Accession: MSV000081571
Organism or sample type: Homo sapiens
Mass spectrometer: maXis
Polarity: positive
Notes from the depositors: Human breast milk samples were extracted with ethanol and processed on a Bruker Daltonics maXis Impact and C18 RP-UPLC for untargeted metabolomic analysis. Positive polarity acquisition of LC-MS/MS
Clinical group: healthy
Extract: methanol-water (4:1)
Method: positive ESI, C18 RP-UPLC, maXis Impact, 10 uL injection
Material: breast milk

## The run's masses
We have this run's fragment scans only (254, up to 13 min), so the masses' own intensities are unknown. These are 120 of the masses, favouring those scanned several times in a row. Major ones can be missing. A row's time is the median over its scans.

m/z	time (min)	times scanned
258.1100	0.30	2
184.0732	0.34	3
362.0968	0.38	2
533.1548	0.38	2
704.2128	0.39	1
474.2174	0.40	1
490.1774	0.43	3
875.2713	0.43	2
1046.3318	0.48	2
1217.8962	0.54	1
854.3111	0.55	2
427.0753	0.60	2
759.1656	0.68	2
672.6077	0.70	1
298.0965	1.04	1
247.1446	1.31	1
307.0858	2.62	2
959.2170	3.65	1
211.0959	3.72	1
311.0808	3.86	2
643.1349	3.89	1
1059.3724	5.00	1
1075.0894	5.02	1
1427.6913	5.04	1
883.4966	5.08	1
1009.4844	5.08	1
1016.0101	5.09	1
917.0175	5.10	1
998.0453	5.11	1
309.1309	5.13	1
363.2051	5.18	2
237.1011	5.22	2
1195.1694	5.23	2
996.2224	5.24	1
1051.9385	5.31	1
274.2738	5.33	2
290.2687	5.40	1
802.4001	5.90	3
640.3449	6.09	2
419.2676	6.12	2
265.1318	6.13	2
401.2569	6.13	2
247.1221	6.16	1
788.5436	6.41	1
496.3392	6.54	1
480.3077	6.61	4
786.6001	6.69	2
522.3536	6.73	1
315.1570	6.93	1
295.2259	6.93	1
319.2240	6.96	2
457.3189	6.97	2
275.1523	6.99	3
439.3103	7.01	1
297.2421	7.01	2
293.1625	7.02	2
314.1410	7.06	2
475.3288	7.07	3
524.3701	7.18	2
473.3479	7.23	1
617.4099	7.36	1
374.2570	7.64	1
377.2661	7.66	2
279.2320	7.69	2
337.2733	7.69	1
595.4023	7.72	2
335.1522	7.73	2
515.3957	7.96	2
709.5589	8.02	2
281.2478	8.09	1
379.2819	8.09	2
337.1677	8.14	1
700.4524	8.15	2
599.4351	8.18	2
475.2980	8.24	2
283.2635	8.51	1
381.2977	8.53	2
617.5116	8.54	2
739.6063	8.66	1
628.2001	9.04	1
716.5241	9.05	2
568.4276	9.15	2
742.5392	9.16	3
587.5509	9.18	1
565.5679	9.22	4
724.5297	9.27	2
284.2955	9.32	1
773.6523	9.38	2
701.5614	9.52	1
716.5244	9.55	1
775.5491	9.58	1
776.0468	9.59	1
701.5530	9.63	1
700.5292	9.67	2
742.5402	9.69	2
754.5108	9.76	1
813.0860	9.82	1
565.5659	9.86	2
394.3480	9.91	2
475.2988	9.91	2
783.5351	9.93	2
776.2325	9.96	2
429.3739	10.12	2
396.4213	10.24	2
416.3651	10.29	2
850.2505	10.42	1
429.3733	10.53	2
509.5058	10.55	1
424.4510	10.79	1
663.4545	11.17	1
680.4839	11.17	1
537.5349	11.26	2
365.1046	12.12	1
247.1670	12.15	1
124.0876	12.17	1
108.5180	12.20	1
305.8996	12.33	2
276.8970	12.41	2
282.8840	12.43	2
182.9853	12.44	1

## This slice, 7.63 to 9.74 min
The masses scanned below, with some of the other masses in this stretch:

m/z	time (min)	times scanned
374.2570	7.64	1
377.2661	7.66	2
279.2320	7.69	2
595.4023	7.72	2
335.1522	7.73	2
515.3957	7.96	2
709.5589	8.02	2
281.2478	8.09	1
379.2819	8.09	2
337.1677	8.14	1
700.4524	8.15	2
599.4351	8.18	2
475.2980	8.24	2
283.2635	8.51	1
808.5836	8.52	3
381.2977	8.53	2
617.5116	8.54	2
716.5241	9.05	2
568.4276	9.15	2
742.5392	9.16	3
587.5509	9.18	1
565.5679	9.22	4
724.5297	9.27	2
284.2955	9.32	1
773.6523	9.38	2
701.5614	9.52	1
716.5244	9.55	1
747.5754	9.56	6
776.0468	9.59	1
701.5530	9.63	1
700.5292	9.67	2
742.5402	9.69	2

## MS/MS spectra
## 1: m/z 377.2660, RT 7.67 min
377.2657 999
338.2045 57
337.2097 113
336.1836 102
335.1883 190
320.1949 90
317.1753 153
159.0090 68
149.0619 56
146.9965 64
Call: Ion formula C21H38NaO4+; adduct and structure open. This ion alone may not settle the call.

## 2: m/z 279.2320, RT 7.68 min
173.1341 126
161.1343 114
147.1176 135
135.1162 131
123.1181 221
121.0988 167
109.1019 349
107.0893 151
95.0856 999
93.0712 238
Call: Ion formula C18H31O2+; adduct and structure open. A better scan would help confirm this.
Peak assignments:
  93.0712 C7H9+
  95.0856 C7H11+
  109.1019 C8H13+
  123.1181 C9H15+
  147.1176 C11H15+
  161.1343 C12H17+

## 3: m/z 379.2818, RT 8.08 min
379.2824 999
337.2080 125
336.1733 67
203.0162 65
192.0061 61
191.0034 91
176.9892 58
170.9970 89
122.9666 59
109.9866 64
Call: Ion formula C21H40NaO4+; adduct and structure open. This ion alone may not settle the call.

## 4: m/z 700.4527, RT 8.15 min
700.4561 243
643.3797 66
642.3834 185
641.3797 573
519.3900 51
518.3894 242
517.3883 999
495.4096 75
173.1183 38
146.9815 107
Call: C35H68NNaO9P+; most likely C35H68NO9P as [M+Na]+. No structure assigned.
Peak assignments:
  146.9815 C3HNO6+•
  517.3883 C30H54NaO5+
  641.3797 C32H59NaO9P+ (C3H9N lost)
  700.4561 C35H68NNaO9P+ precursor

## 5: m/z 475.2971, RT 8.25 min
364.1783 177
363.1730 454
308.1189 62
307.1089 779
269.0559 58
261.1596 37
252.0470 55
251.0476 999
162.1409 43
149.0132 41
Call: [M+H]+ of C28H43O4P; best candidate, uncertain: bis(2,4-ditert-butylphenyl) hydrogen phosphate, CC(C)(C)c1ccc(OP(=O)(O)Oc2ccc(C(C)(C)C)cc2C(C)(C)C)c(C(C)(C)C)c1. A better scan would help confirm this.
Peak assignments:
  251.0476 C12H12O4P+
  363.1730 C20H28O4P+
Ranked candidates for C28H43O4P [M+H]+:
  bis(2,4-ditert-butylphenyl) hydrogen phosphate, CC(C)(C)c1ccc(OP(=O)(O)Oc2ccc(C(C)(C)C)cc2C(C)(C)C)c(C(C)(C)C)c1 (54%)
  other (46%)

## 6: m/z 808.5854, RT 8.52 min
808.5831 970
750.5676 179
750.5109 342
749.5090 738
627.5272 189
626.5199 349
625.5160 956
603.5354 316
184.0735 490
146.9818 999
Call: Ion formula C44H84NNaO8P+; adduct and structure open.
Peak assignments:
  146.9818 C2H5NaO4P+
  749.5090 C41H75NaO8P+ (C3H9N lost)
  808.5831 C44H84NNaO8P+ precursor

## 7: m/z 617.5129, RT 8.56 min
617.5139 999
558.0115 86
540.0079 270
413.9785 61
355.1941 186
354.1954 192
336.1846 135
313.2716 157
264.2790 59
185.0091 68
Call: Ion formula C37H70NaO5+; adduct and structure open. A better scan would help confirm this.

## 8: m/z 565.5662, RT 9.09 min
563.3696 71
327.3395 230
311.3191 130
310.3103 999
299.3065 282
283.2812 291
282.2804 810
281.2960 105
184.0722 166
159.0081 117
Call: Tentatively N-[2-(hexadecanoylamino)ethyl]octadecanamide, CCCCCCCCCCCCCCCCCC(=O)NCCNC(=O)CCCCCCCCCCCCCCC or a related isomer (C36H72N2O2, [M+H]+). A better scan would help confirm this.
Peak assignments:
  281.2960 C18H37N2+
  282.2804 C18H36NO+
  299.3065 C18H39N2O+
  310.3103 C20H40NO+
  327.3395 C20H43N2O+

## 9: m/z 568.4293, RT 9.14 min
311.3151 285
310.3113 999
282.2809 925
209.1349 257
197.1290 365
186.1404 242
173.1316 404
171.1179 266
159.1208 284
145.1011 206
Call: Fragments with one fitting formula: 171.1179 C13H15+, 145.1011 C11H13+.

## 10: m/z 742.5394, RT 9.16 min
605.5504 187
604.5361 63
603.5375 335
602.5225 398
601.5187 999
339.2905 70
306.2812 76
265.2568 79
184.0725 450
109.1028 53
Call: Ion formula C41H77NO8P+; adduct and structure open. A better scan would help confirm this.

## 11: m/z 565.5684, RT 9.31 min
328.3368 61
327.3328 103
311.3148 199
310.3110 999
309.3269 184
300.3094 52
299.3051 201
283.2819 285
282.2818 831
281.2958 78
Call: [M+H]+ of C36H72N2O2; probably N-[2-(hexadecanoylamino)ethyl]octadecanamide, CCCCCCCCCCCCCCCCCC(=O)NCCNC(=O)CCCCCCCCCCCCCCC or a near isomer.
Peak assignments:
  281.2958 C18H37N2+
  282.2818 C18H36NO+
  309.3269 C20H41N2+
  310.3110 C20H40NO+

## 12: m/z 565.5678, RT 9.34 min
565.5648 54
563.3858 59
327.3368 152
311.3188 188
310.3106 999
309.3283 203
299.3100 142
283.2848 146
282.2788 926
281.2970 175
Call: [M+H]+ of C36H72N2O2; probably N-[2-(hexadecanoylamino)ethyl]octadecanamide, CCCCCCCCCCCCCCCCCC(=O)NCCNC(=O)CCCCCCCCCCCCCCC or a near isomer. A better scan would help confirm this.
Peak assignments:
  281.2970 C18H37N2+
  309.3283 C20H41N2+
  310.3106 C20H40NO+
  565.5648 C36H73N2O2+ precursor

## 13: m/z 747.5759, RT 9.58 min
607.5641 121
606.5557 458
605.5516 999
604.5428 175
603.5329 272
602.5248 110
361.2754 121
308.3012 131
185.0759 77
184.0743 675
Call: Ion formula probably C41H81NO8P+. What was isolated is the M+1 isotope of that ion.

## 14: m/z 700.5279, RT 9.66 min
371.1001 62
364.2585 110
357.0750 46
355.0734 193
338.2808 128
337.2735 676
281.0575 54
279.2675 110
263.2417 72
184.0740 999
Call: Ion formula C39H75NO7P+; adduct and structure open. A better scan would help confirm this.

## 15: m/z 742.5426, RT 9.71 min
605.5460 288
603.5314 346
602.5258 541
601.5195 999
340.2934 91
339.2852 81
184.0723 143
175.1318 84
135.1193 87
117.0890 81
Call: Ion formula C41H77NO8P+; adduct and structure open. Class: Glycerophospholipids. A better scan would help confirm this.
Peak assignments:
  601.5195 C39H69O4+

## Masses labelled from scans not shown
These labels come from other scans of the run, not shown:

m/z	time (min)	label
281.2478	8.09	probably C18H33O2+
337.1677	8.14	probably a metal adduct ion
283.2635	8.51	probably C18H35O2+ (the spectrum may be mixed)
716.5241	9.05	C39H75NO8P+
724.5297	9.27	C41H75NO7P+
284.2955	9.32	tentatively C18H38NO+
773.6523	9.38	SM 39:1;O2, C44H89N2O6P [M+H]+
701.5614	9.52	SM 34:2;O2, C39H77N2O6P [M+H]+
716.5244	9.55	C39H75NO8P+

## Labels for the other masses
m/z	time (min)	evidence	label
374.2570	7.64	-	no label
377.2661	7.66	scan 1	probably C21H38NaO4+
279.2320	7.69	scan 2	probably C18H31O2+
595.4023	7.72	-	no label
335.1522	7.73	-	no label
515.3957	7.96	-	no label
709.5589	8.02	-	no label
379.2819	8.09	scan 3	probably C21H40NaO4+
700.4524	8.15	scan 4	probably C35H68NO9P [M+Na]+
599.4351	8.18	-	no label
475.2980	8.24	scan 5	tentatively bis(2,4-ditert-butylphenyl) hydrogen phosphate, C28H43O4P [M+H]+, usually a lab contaminant
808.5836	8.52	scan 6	C44H84NNaO8P+
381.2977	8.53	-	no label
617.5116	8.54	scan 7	probably C37H70NaO5+
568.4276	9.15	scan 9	no label
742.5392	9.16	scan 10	probably C41H77NO8P+
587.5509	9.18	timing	probably [M+Na]+ of the molecule that gives 565.5679 (likely N-[2-(hexadecanoylamino)ethyl]octadecanamide or an isomer), usually a lab contaminant
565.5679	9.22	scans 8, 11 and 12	likely N-[2-(hexadecanoylamino)ethyl]octadecanamide or an isomer, C36H72N2O2 [M+H]+, usually a lab contaminant
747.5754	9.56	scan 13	perhaps an isotope peak of C41H81NO8P+
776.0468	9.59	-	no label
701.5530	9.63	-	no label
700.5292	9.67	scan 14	probably C39H75NO7P+
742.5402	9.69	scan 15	probably C41H77NO8P+

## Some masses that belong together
- At 9.22 min, 2 masses probably come from one molecule, likely N-[2-(hexadecanoylamino)ethyl]octadecanamide or an isomer (C36H72N2O2), usually a lab contaminant: 565.5679 [M+H]+ and 587.5509 [M+Na]+.